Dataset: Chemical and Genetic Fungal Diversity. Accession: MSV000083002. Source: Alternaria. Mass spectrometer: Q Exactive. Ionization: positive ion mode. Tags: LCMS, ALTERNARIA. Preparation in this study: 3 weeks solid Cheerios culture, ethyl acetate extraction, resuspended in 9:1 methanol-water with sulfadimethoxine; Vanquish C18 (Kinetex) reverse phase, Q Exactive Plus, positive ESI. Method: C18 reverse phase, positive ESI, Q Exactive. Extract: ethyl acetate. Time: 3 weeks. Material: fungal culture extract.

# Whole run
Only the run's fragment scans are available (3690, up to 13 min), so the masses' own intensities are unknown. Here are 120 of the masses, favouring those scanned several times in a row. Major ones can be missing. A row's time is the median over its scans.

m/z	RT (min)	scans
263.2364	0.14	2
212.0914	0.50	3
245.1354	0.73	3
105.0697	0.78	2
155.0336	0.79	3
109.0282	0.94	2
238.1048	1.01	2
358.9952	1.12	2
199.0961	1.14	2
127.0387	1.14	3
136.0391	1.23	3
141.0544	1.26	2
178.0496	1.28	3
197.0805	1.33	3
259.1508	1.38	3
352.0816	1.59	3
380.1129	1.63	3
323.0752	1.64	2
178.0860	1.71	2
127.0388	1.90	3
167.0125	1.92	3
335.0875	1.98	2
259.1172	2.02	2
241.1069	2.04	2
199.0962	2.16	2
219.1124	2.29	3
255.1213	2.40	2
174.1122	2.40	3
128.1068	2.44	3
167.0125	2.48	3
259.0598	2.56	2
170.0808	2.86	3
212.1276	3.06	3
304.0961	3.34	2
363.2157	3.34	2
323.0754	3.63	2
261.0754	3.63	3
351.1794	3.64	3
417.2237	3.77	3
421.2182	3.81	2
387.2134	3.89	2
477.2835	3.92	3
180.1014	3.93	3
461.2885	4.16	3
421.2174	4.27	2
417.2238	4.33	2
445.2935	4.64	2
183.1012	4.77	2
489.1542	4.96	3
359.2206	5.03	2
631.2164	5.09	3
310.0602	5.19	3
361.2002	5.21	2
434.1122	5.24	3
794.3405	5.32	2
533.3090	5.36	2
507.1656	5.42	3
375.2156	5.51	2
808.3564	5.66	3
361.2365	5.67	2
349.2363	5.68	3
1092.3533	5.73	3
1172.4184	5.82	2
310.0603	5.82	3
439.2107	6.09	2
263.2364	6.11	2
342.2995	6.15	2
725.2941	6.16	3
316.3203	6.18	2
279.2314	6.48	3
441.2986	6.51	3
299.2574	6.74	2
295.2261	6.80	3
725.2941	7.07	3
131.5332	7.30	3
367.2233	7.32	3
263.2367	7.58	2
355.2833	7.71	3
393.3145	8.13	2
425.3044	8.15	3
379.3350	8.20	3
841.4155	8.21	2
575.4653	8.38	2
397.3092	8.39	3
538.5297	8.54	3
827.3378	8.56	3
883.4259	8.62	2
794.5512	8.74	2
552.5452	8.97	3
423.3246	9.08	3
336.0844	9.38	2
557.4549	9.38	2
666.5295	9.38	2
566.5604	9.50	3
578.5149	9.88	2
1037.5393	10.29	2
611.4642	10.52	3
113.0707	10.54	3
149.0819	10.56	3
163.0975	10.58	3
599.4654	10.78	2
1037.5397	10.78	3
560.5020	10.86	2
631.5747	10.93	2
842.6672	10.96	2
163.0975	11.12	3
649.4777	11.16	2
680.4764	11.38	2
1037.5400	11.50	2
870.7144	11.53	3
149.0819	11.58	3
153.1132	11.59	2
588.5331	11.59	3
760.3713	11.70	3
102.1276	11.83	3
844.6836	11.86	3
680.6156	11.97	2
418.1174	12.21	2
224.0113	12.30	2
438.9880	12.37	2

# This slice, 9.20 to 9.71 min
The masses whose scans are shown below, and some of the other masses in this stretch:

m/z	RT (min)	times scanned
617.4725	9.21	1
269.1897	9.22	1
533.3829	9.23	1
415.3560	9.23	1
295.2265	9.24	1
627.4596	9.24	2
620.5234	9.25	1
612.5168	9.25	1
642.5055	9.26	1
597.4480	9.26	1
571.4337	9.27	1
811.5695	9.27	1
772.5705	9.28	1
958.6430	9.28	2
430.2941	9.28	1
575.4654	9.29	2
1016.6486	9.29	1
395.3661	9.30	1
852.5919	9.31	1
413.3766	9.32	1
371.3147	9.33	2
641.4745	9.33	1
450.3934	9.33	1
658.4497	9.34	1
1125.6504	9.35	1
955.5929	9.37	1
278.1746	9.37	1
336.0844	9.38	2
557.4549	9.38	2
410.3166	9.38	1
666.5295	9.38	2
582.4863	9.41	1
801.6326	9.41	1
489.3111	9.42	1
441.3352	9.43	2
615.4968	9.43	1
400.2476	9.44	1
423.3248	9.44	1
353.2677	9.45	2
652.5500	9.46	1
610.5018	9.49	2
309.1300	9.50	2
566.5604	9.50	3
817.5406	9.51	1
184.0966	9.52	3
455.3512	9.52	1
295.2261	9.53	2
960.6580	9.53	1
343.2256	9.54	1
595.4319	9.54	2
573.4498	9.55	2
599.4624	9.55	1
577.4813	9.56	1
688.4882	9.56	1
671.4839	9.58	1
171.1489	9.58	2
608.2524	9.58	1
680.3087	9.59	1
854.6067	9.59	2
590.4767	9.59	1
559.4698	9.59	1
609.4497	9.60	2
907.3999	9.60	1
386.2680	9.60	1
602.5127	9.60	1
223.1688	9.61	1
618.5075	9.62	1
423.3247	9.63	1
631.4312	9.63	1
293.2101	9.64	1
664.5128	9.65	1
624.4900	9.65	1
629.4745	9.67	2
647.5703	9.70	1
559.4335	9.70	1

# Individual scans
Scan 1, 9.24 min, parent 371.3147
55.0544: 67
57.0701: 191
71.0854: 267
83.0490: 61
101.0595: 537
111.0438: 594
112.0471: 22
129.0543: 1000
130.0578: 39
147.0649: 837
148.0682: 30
C22H42O4, seen as [M+H]+. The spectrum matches Di(2-ethylhexyl) adipate, CCCCC(CC)COC(=O)CCCCC(=O)OCC(CC)CCCC (MSI level 2). Regioisomers cannot be ruled out by MS2. Belongs to Lipids and lipid-like molecules / Fatty Acyls.
Assigned peaks:
m/z 147.0649 C6H11O4+
m/z 129.0543 C6H9O3+
m/z 111.0438 C6H7O2+
m/z 101.0595 C5H9O2+
m/z 83.0490 C5H7O+
m/z 71.0854 C5H11+
m/z 57.0701 C4H9+ from *CCCC
m/z 55.0544 C4H7+

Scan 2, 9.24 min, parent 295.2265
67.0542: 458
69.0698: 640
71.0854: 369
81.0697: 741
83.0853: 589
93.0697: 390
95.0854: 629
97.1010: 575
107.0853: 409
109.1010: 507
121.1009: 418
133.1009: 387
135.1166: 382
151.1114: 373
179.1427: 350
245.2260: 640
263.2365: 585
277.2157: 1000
The ion is C18H31O3+.
Assigned peaks:
m/z 277.2157 C18H29O2+ (H2O lost)
m/z 179.1427 C12H19O+
m/z 151.1114 C10H15O+
m/z 135.1166 C10H15+
m/z 133.1009 C10H13+
m/z 109.1010 C8H13+
m/z 107.0853 C8H11+
m/z 97.1010 C7H13+
m/z 95.0854 C7H11+
m/z 93.0697 C7H9+
m/z 83.0853 C6H11+
m/z 81.0697 C6H9+
m/z 71.0854 C5H11+
m/z 69.0698 C5H9+
m/z 67.0542 C5H7+

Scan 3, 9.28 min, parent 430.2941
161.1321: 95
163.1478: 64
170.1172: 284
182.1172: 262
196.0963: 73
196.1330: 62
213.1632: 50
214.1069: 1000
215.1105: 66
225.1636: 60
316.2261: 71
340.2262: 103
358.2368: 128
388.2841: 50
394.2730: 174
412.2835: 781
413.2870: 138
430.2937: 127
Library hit: CCC(C)c1c(O)c(C(=O)C2C3C(C)CC(C)CC3C=CC2C2(C)OC2C)c(O)n1C; C26H39NO4; [M+H]+.
Assigned peaks:
m/z 430.2937 C26H40NO4+ precursor
m/z 412.2835 C26H38NO3+ (H2O lost)
m/z 394.2730 C26H36NO2+ (2 H2O lost)
m/z 388.2841 C24H38NO3+ (C2H2O lost)
m/z 358.2368 C22H32NO3+ from *C1C=CC2CC(C)CC(C)C2C1C(=O)c1c(O)c(C(C)CC)n(C)c1O
m/z 340.2262 C22H30NO2+ (C4H10O2 lost)
m/z 316.2261 C20H30NO2+
m/z 225.1636 C17H21+
m/z 214.1069 C10H16NO4+
m/z 213.1632 C16H21+
m/z 196.1330 C11H18NO2+
m/z 196.0963 C10H14NO3+ from *C(=O)c1c(O)c(C(C)CC)n(C)c1O
m/z 182.1172 C10H16NO2+
m/z 170.1172 C9H16NO2+ from *c1c(O)c(C(C)CC)n(C)c1O
m/z 163.1478 C12H19+
m/z 161.1321 C12H17+

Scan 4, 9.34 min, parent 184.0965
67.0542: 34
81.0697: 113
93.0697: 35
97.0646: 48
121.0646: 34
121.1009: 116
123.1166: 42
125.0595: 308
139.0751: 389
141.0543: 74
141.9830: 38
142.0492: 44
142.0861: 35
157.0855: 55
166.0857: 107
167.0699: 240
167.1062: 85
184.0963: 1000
The ion is C9H14NO3+.
Assigned peaks:
m/z 184.0963 C9H14NO3+ precursor
m/z 167.0699 C9H11O3+ (NH3 lost)
m/z 166.0857 C9H12NO2+ (H2O lost)
m/z 157.0855 C8H13O3+ (HCN lost)
m/z 142.0861 C7H12NO2+ (C2H2O lost)
m/z 142.0492 C6H8NO3+ (C3H6 lost)
m/z 141.0543 C7H9O3+ (C2H5N lost)
m/z 139.0751 C8H11O2+ (CH3NO lost)
m/z 125.0595 C7H9O2+ (C2H5NO lost)
m/z 121.0646 C8H9O+ (CH5NO2 lost)
m/z 97.0646 C6H9O+ (C3H5NO2 lost)
m/z 93.0697 C7H9+ (C2H5NO3 lost)
m/z 81.0697 C6H9+
m/z 67.0542 C5H7+

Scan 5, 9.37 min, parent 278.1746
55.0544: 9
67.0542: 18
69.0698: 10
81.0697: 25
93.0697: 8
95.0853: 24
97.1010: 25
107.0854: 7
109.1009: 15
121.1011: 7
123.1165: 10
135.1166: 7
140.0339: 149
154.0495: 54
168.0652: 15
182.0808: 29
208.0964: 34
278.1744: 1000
The ion is C16H24NO3+.
Assigned peaks:
m/z 278.1744 C16H24NO3+ precursor
m/z 208.0964 C11H14NO3+ (C5H10 lost)
m/z 182.0808 C9H12NO3+ (C7H12 lost)
m/z 168.0652 C8H10NO3+
m/z 154.0495 C7H8NO3+
m/z 140.0339 C6H6NO3+
m/z 135.1166 C10H15+
m/z 123.1165 C9H15+
m/z 109.1009 C8H13+
m/z 107.0854 C8H11+
m/z 97.1010 C7H13+
m/z 95.0853 C7H11+
m/z 93.0697 C7H9+
m/z 81.0697 C6H9+
m/z 69.0698 C5H9+
m/z 67.0542 C5H7+
m/z 55.0544 C4H7+

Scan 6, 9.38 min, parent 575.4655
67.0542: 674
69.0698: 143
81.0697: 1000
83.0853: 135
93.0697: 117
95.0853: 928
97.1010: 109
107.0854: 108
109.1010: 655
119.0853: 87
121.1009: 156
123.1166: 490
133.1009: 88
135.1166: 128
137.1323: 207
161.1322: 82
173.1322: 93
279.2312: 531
Ion formula probably C36H63O5+. This ion alone may not settle the call.
Assigned peaks:
m/z 279.2312 C18H31O2+
m/z 173.1322 C13H17+
m/z 161.1322 C12H17+
m/z 137.1323 C10H17+
m/z 135.1166 C10H15+
m/z 133.1009 C10H13+
m/z 123.1166 C9H15+
m/z 119.0853 C9H11+
m/z 109.1010 C8H13+
m/z 107.0854 C8H11+
m/z 97.1010 C7H13+
m/z 95.0853 C7H11+
m/z 93.0697 C7H9+
m/z 83.0853 C6H11+
m/z 81.0697 C6H9+
m/z 69.0698 C5H9+
m/z 67.0542 C5H7+

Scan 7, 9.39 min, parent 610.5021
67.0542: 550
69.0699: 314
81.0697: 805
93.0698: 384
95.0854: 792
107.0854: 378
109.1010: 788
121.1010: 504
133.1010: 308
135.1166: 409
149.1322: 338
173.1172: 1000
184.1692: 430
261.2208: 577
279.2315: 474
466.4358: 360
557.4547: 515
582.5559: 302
The ion is C36H68NO6+.
Assigned peaks:
m/z 557.4547 C36H61O4+ (2 H2O + NH3 lost)
m/z 279.2315 C18H31O2+
m/z 261.2208 C18H29O+
m/z 184.1692 C11H22NO+
m/z 173.1172 C9H17O3+
m/z 149.1322 C11H17+
m/z 135.1166 C10H15+
m/z 133.1010 C10H13+
m/z 109.1010 C8H13+
m/z 107.0854 C8H11+
m/z 95.0854 C7H11+
m/z 93.0698 C7H9+
m/z 81.0697 C6H9+
m/z 69.0699 C5H9+
m/z 67.0542 C5H7+

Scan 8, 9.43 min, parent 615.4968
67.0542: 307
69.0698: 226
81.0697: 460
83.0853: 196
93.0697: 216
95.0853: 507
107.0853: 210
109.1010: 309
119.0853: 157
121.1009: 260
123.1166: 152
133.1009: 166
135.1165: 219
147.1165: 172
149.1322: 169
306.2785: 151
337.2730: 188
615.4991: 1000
The ion is C39H67O5+. Likely class: Glycerolipids.
Assigned peaks:
m/z 615.4991 C39H67O5+ precursor
m/z 337.2730 C21H37O3+
m/z 149.1322 C11H17+
m/z 147.1165 C11H15+
m/z 135.1165 C10H15+
m/z 133.1009 C10H13+
m/z 123.1166 C9H15+
m/z 119.0853 C9H11+
m/z 109.1010 C8H13+
m/z 107.0853 C8H11+
m/z 95.0853 C7H11+
m/z 93.0697 C7H9+
m/z 83.0853 C6H11+
m/z 81.0697 C6H9+
m/z 69.0698 C5H9+
m/z 67.0542 C5H7+

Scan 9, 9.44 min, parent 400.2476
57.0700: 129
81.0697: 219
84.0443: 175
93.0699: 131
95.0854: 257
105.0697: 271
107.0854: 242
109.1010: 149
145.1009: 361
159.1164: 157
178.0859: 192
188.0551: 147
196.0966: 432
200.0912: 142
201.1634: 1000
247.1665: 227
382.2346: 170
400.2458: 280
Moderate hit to Altersetin, CC=CC=CC1C=CC2CC(C)CCC2C1(C)C(O)=C1C(=O)C(C(C)O)N=C1O; C24H33NO4 as [M+H]+. The formula is firmer than the structure. Ambiguous: CC=CC=CC1C=CC2CC(C)CCC2C1(C)C(=O)c1c(O)[nH]c(C(C)O)c1O fits too.
Assigned peaks:
m/z 400.2458 C24H34NO4+ precursor
m/z 201.1634 C15H21+
m/z 196.0966 C10H14NO3+
m/z 178.0859 C10H12NO2+
m/z 159.1164 C12H15+
m/z 145.1009 C11H13+
m/z 109.1010 C8H13+
m/z 107.0854 C8H11+
m/z 105.0697 C8H9+
m/z 95.0854 C7H11+
m/z 93.0699 C7H9+
m/z 84.0443 C4H6NO+
m/z 81.0697 C6H9+

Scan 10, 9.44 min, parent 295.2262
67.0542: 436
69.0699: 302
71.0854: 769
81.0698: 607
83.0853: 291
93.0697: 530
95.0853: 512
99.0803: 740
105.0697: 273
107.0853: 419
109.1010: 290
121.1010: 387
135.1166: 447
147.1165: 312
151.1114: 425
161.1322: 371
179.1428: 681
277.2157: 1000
The ion is C18H31O3+. Likely class: Fatty Acyls.
Assigned peaks:
m/z 277.2157 C18H29O2+ (H2O lost)
m/z 179.1428 C12H19O+
m/z 161.1322 C12H17+
m/z 151.1114 C10H15O+
m/z 147.1165 C11H15+
m/z 135.1166 C10H15+
m/z 109.1010 C8H13+
m/z 107.0853 C8H11+
m/z 105.0697 C8H9+
m/z 99.0803 C6H11O+
m/z 95.0853 C7H11+
m/z 93.0697 C7H9+
m/z 83.0853 C6H11+
m/z 81.0698 C6H9+
m/z 71.0854 C5H11+
m/z 69.0699 C5H9+
m/z 67.0542 C5H7+

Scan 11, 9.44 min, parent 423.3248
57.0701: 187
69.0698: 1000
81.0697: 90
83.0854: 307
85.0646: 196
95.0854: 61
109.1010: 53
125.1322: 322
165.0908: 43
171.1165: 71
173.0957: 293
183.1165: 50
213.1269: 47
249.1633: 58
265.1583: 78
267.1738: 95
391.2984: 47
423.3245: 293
The ion is C29H43O2+.
Assigned peaks:
m/z 423.3245 C29H43O2+ precursor
m/z 391.2984 C28H39O+ (CH4O lost)
m/z 267.1738 C19H23O+
m/z 265.1583 C19H21O+
m/z 249.1633 C19H21+
m/z 213.1269 C15H17O+
m/z 183.1165 C14H15+
m/z 173.0957 C12H13O+
m/z 171.1165 C13H15+
m/z 165.0908 C10H13O2+
m/z 125.1322 C9H17+
m/z 109.1010 C8H13+
m/z 95.0854 C7H11+
m/z 85.0646 C5H9O+
m/z 83.0854 C6H11+
m/z 81.0697 C6H9+
m/z 69.0698 C5H9+
m/z 57.0701 C4H9+
Structure candidates for C29H42O2 [M+H]+, most likely first:
COC1CC2(C)C(CCC2C(C)C=CC(C)C(C)C)c2cc3c(c(C)c21)CC(=O)CC3 (in silico): 6%
COC1CC(C(C)C=CC(C)C(C)C)C2(C)CCC3C(=C12)C=CC1=CC(=O)CCC13C: 5%
none of these: 89%

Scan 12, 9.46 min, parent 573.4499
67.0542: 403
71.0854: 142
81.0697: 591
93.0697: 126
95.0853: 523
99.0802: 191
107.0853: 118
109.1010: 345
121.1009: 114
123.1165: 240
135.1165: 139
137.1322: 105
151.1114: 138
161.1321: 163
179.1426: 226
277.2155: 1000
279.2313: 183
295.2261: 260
Ion formula probably C36H61O5+.
Assigned peaks:
m/z 295.2261 C18H31O3+
m/z 279.2313 C18H31O2+
m/z 277.2155 C18H29O2+
m/z 179.1426 C12H19O+
m/z 161.1321 C12H17+
m/z 151.1114 C10H15O+
m/z 137.1322 C10H17+
m/z 135.1165 C10H15+
m/z 123.1165 C9H15+
m/z 109.1010 C8H13+
m/z 107.0853 C8H11+
m/z 99.0802 C6H11O+
m/z 95.0853 C7H11+
m/z 93.0697 C7H9+
m/z 81.0697 C6H9+
m/z 71.0854 C5H11+
m/z 67.0542 C5H7+

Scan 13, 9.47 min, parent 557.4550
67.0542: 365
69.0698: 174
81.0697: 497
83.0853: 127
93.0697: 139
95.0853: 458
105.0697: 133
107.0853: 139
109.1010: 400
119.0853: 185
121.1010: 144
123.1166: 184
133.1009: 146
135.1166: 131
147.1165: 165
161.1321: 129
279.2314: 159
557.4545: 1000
The ion is C36H61O4+. Likely class: Fatty Acyls.
Assigned peaks:
m/z 557.4545 C36H61O4+ precursor
m/z 279.2314 C18H31O2+
m/z 161.1321 C12H17+
m/z 147.1165 C11H15+
m/z 135.1166 C10H15+
m/z 133.1009 C10H13+
m/z 123.1166 C9H15+
m/z 119.0853 C9H11+
m/z 109.1010 C8H13+
m/z 107.0853 C8H11+
m/z 105.0697 C8H9+
m/z 95.0853 C7H11+
m/z 93.0697 C7H9+
m/z 83.0853 C6H11+
m/z 81.0697 C6H9+
m/z 69.0698 C5H9+
m/z 67.0542 C5H7+

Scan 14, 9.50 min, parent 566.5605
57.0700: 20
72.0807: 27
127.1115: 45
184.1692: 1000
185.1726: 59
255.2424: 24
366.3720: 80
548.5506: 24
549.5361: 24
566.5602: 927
Likely formula C35H71N3O2 ([M+H]+, ion C35H72N3O2+). Likely class: Fatty Acyls.
Assigned peaks:
m/z 566.5602 C35H72N3O2+ precursor
m/z 366.3720 C24H48NO+
m/z 184.1692 C11H22NO+
m/z 127.1115 C8H15O+
Structure candidates for C35H71N3O2 [M+H]+, most likely first:
CCCCCCCCCCCCCCCCCCCC(=O)NCCCCNCCCNC(=O)CCCCCCC (in silico): 14%
none of these: 86%

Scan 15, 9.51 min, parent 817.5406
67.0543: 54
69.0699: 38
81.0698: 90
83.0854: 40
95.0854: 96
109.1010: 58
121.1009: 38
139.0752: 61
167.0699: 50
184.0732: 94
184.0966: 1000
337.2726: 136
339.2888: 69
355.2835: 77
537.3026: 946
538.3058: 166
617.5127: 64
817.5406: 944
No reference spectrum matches. No formula scored well. Fragments with one fitting formula: 139.0752 C8H11O2+, 109.1010 C8H13+, 95.0854 C7H11+, 81.0698 C6H9+, 67.0543 C5H7+.

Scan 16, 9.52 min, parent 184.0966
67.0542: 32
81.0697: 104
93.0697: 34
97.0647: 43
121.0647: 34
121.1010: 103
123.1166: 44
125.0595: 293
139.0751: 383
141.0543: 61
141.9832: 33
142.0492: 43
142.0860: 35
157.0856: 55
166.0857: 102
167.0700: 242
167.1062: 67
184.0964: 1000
The ion is C9H14NO3+.
Assigned peaks:
m/z 184.0964 C9H14NO3+ precursor
m/z 167.0700 C9H11O3+ (NH3 lost)
m/z 166.0857 C9H12NO2+ (H2O lost)
m/z 157.0856 C8H13O3+ (HCN lost)
m/z 142.0860 C7H12NO2+ (C2H2O lost)
m/z 142.0492 C6H8NO3+ (C3H6 lost)
m/z 141.0543 C7H9O3+ (C2H5N lost)
m/z 139.0751 C8H11O2+ (CH3NO lost)
m/z 125.0595 C7H9O2+ (C2H5NO lost)
m/z 121.0647 C8H9O+ (CH5NO2 lost)
m/z 97.0647 C6H9O+ (C3H5NO2 lost)
m/z 93.0697 C7H9+ (C2H5NO3 lost)
m/z 81.0697 C6H9+
m/z 67.0542 C5H7+

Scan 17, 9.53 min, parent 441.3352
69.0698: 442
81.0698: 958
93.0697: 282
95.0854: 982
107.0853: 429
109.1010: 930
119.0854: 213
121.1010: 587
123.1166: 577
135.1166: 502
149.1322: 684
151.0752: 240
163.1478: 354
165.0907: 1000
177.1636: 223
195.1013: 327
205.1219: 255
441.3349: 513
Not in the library, but it fragments like Alpha-Boswellic acid (CC1(C)CCC2(C)CCC3(C)C(=CCC4C5(C)CCC(O)C(C)(C(=O)O)C5CCC43C)C2C1) offset by -16.0313 = -CH4. That gives C29H44O3 ([M+H]+). Treat the relationship as a lead only.
Assigned peaks:
m/z 441.3349 C29H45O3+ precursor
m/z 205.1219 C13H17O2+
m/z 177.1636 C13H21+
m/z 163.1478 C12H19+
m/z 149.1322 C11H17+
m/z 135.1166 C10H15+
m/z 123.1166 C9H15+
m/z 119.0854 C9H11+
m/z 109.1010 C8H13+
m/z 107.0853 C8H11+
m/z 95.0854 C7H11+
m/z 93.0697 C7H9+
m/z 81.0698 C6H9+
m/z 69.0698 C5H9+

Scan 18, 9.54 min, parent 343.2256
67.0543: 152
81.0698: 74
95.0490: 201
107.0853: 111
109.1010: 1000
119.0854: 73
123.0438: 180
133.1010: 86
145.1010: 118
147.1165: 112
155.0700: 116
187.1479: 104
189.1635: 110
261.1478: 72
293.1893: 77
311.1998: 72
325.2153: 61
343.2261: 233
The ion is C22H31O3+. Likely class: Prenol lipids.
Assigned peaks:
m/z 343.2261 C22H31O3+ precursor
m/z 325.2153 C22H29O2+ (H2O lost)
m/z 311.1998 C21H27O2+ (CH4O lost)
m/z 293.1893 C21H25O+
m/z 261.1478 C16H21O3+ (C6H10 lost)
m/z 189.1635 C14H21+
m/z 187.1479 C14H19+
m/z 155.0700 C8H11O3+
m/z 147.1165 C11H15+
m/z 145.1010 C11H13+
m/z 133.1010 C10H13+
m/z 123.0438 C7H7O2+
m/z 119.0854 C9H11+
m/z 109.1010 C8H13+
m/z 107.0853 C8H11+
m/z 95.0490 C6H7O+
m/z 81.0698 C6H9+
m/z 67.0543 C5H7+

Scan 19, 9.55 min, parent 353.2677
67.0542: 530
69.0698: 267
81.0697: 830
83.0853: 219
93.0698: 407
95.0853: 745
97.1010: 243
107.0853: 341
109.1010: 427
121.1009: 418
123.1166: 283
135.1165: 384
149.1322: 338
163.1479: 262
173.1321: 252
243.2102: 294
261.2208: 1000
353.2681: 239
The ion is C21H37O4+.
Assigned peaks:
m/z 353.2681 C21H37O4+ precursor
m/z 261.2208 C18H29O+ (C3H8O3 lost)
m/z 243.2102 C18H27+
m/z 173.1321 C13H17+
m/z 163.1479 C12H19+
m/z 149.1322 C11H17+
m/z 135.1165 C10H15+
m/z 123.1166 C9H15+
m/z 109.1010 C8H13+
m/z 107.0853 C8H11+
m/z 97.1010 C7H13+
m/z 95.0853 C7H11+
m/z 93.0698 C7H9+
m/z 83.0853 C6H11+
m/z 81.0697 C6H9+
m/z 69.0698 C5H9+
m/z 67.0542 C5H7+

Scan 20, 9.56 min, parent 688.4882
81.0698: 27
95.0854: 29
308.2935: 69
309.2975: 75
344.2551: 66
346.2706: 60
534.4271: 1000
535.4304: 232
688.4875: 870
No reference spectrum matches. Ranked ion formulas (unconfirmed): C37H71NO8P+ 0.28; C39H66N3O7+ 0.20.

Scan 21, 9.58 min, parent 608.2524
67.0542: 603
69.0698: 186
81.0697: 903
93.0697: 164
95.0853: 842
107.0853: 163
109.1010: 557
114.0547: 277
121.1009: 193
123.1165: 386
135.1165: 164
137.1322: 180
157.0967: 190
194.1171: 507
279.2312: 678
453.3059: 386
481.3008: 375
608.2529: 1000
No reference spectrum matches. No formula scored well. Fragments with one fitting formula: 157.0967 C7H13N2O2+, 137.1322 C10H17+, 135.1165 C10H15+, 123.1165 C9H15+, 114.0547 C5H8NO2+, 109.1010 C8H13+, 107.0853 C8H11+, 95.0853 C7H11+, 93.0697 C7H9+, 81.0697 C6H9+, 69.0698 C5H9+, 67.0542 C5H7+.

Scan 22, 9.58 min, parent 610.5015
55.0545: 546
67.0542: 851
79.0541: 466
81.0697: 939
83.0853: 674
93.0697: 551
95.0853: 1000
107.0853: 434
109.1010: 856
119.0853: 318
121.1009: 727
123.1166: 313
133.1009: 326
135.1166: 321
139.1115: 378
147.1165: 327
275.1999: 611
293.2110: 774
Likely formula C36H64O6 ([M+NH4]+, ion C36H68NO6+).
Assigned peaks:
m/z 293.2110 C18H29O3+
m/z 275.1999 C18H27O2+
m/z 147.1165 C11H15+
m/z 139.1115 C9H15O+
m/z 135.1166 C10H15+
m/z 133.1009 C10H13+
m/z 123.1166 C9H15+
m/z 119.0853 C9H11+
m/z 109.1010 C8H13+
m/z 107.0853 C8H11+
m/z 95.0853 C7H11+
m/z 93.0697 C7H9+
m/z 83.0853 C6H11+
m/z 81.0697 C6H9+
m/z 79.0541 C6H7+
m/z 67.0542 C5H7+
m/z 55.0545 C4H7+

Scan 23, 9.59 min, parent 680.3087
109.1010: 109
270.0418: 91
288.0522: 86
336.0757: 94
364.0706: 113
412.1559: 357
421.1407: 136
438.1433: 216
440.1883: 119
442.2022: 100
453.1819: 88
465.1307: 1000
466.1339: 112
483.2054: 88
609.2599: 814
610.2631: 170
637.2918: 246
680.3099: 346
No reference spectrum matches. No formula scored well. Fragments with one fitting formula: 109.1010 C8H13+.

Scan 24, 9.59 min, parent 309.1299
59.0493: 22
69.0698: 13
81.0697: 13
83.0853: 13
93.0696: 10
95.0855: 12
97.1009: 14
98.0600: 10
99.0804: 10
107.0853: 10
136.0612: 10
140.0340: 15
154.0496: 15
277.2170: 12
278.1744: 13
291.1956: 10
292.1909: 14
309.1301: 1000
Likely formula C14H22O6 ([M+Na]+, ion C14H22NaO6+). A better scan would help confirm this.
Assigned peaks:
m/z 309.1301 C14H22NaO6+ precursor
m/z 107.0853 C8H11+
m/z 99.0804 C6H11O+
m/z 97.1009 C7H13+
m/z 95.0855 C7H11+
m/z 93.0696 C7H9+
m/z 83.0853 C6H11+
m/z 81.0697 C6H9+
m/z 69.0698 C5H9+
m/z 59.0493 C3H7O+

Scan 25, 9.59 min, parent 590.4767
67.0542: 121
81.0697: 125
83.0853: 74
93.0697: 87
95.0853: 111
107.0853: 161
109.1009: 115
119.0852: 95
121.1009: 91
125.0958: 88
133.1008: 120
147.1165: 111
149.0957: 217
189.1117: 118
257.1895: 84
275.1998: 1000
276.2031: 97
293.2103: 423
Likely formula C36H60O5 ([M+NH4]+, ion C36H64NO5+). A better scan would help confirm this.
Assigned peaks:
m/z 293.2103 C18H29O3+
m/z 275.1998 C18H27O2+
m/z 257.1895 C18H25O+
m/z 189.1117 C9H17O4+
m/z 149.0957 C10H13O+
m/z 147.1165 C11H15+
m/z 133.1008 C10H13+
m/z 125.0958 C8H13O+
m/z 119.0852 C9H11+
m/z 109.1009 C8H13+
m/z 107.0853 C8H11+
m/z 95.0853 C7H11+
m/z 93.0697 C7H9+
m/z 83.0853 C6H11+
m/z 81.0697 C6H9+
m/z 67.0542 C5H7+

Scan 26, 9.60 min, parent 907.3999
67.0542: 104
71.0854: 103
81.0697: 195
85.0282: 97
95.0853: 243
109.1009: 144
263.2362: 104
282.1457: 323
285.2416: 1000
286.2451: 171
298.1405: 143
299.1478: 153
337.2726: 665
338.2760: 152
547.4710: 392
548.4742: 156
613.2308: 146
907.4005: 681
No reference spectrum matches. No formula scored well. Fragments with one fitting formula: 109.1009 C8H13+, 95.0853 C7H11+, 85.0282 C4H5O2+, 81.0697 C6H9+, 71.0854 C5H11+, 67.0542 C5H7+.

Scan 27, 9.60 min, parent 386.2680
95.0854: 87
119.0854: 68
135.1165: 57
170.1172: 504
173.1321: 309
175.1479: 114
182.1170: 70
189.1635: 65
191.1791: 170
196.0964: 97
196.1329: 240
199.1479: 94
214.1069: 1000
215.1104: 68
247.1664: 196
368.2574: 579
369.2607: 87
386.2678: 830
Likely formula C24H35NO3 ([M+H]+, ion C24H36NO3+).
Assigned peaks:
m/z 386.2678 C24H36NO3+ precursor
m/z 368.2574 C24H34NO2+ (H2O lost)
m/z 199.1479 C15H19+
m/z 196.1329 C11H18NO2+
m/z 196.0964 C10H14NO3+
m/z 191.1791 C14H23+
m/z 189.1635 C14H21+
m/z 182.1170 C10H16NO2+
m/z 175.1479 C13H19+
m/z 173.1321 C13H17+
m/z 170.1172 C9H16NO2+
m/z 135.1165 C10H15+
m/z 119.0854 C9H11+
m/z 95.0854 C7H11+

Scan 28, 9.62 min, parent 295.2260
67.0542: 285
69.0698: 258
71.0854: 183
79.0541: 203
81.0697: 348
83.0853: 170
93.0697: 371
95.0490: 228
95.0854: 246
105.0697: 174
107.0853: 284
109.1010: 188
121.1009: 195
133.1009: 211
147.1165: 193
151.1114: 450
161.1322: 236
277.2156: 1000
Tentatively the lipid FA 18:3;O (C18H30O3, [M+H]+).
Assigned peaks:
m/z 277.2156 C18H29O2+ (H2O lost)
m/z 161.1322 C12H17+
m/z 151.1114 C10H15O+
m/z 147.1165 C11H15+
m/z 133.1009 C10H13+
m/z 109.1010 C8H13+
m/z 107.0853 C8H11+
m/z 105.0697 C8H9+
m/z 95.0854 C7H11+
m/z 95.0490 C6H7O+
m/z 93.0697 C7H9+
m/z 83.0853 C6H11+
m/z 81.0697 C6H9+
m/z 79.0541 C6H7+
m/z 71.0854 C5H11+
m/z 69.0698 C5H9+
m/z 67.0542 C5H7+

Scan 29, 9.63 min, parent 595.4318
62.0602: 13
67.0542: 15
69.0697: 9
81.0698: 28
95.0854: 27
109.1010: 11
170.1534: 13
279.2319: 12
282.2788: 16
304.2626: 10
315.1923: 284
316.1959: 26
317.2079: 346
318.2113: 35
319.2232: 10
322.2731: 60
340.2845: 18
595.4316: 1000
Elutes with scan 25, and together they fit one molecule, C36H60O5, as [M+NH4]+ there and [M+Na]+ here. The ion is then C36H60NaO5+.
Assigned peaks:
m/z 595.4316 C36H60NaO5+ precursor
m/z 317.2079 C18H30NaO3+
m/z 315.1923 C18H28NaO3+
m/z 95.0854 C7H11+
m/z 81.0698 C6H9+
m/z 67.0542 C5H7+

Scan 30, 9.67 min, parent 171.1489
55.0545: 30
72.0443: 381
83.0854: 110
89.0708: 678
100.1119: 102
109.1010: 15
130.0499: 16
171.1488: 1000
Likely formula C9H18N2O ([M+H]+, ion C9H19N2O+).
Assigned peaks:
m/z 171.1488 C9H19N2O+ precursor
m/z 100.1119 C6H14N+ (C3H5NO lost)
m/z 89.0708 C3H9N2O+ (C6H10 lost)
m/z 83.0854 C6H11+ (C3H8N2O lost)
m/z 72.0443 C3H6NO+ (C6H13N lost)
m/z 55.0545 C4H7+
Structure candidates for C9H18N2O [M+H]+, most likely first:
3-Cyclohexyl-1,1-dimethylurea, CN(C)C(=O)NC1CCCCC1: 27%
none of these: 73%

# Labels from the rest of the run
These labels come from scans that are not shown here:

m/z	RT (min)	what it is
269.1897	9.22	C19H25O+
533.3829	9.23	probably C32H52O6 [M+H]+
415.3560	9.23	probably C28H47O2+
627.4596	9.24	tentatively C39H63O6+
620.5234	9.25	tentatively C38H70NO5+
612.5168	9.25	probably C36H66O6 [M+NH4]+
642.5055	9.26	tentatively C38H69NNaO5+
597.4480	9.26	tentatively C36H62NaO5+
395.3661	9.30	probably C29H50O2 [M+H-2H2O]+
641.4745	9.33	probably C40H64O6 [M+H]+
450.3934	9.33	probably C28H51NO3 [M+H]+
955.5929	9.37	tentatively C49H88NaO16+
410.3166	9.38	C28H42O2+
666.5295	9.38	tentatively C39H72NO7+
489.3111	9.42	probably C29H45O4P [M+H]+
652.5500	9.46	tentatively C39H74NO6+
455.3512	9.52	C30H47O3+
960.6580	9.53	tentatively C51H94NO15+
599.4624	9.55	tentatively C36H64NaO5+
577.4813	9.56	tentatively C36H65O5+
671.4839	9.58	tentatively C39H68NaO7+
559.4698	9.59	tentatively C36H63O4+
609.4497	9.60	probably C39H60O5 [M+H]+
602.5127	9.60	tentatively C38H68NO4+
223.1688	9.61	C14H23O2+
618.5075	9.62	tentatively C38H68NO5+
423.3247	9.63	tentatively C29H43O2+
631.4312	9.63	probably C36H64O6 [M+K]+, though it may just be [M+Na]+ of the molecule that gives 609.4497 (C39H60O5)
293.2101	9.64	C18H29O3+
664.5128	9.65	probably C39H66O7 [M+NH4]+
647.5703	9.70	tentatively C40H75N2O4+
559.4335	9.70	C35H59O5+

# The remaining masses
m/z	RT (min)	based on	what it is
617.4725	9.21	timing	probably [M+Na]+ of the molecule that gives 612.5168 (C36H66O6)
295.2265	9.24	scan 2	C18H31O3+
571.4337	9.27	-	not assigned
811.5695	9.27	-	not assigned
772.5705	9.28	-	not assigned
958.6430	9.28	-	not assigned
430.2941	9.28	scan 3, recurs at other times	putatively CCC(C)c1c(O)c(C(=O)C2C3C(C)CC(C)CC3C=CC2C2(C)OC2C)c(O)n1C, C26H39NO4 [M+H]+ (perhaps background, or a peak's tail)
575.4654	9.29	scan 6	tentatively C36H63O5+
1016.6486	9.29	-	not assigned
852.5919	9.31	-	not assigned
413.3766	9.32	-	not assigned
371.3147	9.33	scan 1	putatively Di(2-ethylhexyl) adipate, C22H42O4 [M+H]+, usually a lab contaminant
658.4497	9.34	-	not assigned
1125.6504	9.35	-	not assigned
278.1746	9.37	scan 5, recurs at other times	C16H24NO3+ (perhaps background, or a peak's tail)
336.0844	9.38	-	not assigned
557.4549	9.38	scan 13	C36H61O4+
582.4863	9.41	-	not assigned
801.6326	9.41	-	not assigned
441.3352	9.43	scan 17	probably C29H44O3 [M+H]+
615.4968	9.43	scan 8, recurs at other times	C39H67O5+ (perhaps background, or a peak's tail)
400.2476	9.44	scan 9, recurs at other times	tentatively Altersetin or an isomer, C24H33NO4 [M+H]+ (perhaps background, or a peak's tail)
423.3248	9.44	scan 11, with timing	probably [M+H-H2O]+ of the molecule that gives 441.3352 (C29H44O3)
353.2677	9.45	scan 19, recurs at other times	C21H37O4+ (perhaps background, or a peak's tail)
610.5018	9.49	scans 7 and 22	probably C36H64O6 [M+NH4]+
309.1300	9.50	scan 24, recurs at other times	probably C14H22O6 [M+Na]+ (perhaps background, or a peak's tail)
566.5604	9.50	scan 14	probably C35H71N3O2 [M+H]+
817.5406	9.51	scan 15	not assigned
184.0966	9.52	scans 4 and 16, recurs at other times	C9H14NO3+ (perhaps background, or a peak's tail)
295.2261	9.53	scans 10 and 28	tentatively FA 18:3;O, C18H30O3 [M+H]+
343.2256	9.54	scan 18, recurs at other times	C22H31O3+ (perhaps background, or a peak's tail)
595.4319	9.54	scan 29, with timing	probably [M+Na]+ of the molecule that gives 590.4767 (C36H60O5)
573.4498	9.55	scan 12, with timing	probably [M+H]+ of the molecule that gives 590.4767 (C36H60O5)
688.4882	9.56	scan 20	not assigned
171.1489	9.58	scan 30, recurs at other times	probably C9H18N2O [M+H]+ (perhaps background, or a peak's tail)
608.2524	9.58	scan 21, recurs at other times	not assigned (perhaps background, or a peak's tail)
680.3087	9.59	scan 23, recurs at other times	not assigned (perhaps background, or a peak's tail)
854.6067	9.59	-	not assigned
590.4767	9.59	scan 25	probably C36H60O5 [M+NH4]+
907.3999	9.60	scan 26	not assigned
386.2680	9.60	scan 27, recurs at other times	probably C24H35NO3 [M+H]+ (perhaps background, or a peak's tail)
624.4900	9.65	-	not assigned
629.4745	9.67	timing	probably [M+H-H2O]+ of the molecule that gives 664.5128 (C39H66O7)

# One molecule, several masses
- At 9.25 min, 2 masses probably come from one molecule, C36H66O6: 612.5168 [M+NH4]+ and 617.4725 [M+Na]+.
- At 9.43 min, 2 masses probably come from one molecule, C29H44O3: 441.3352 [M+H]+ and 423.3248 [M+H-H2O]+.
- At 9.59 min, 3 masses probably come from one molecule, C36H60O5: 590.4767 [M+NH4]+, 573.4498 [M+H]+ and 595.4319 [M+Na]+.
- At 9.65 min, 2 masses probably come from one molecule, C39H66O7: 664.5128 [M+NH4]+ and 629.4745 [M+H-H2O]+.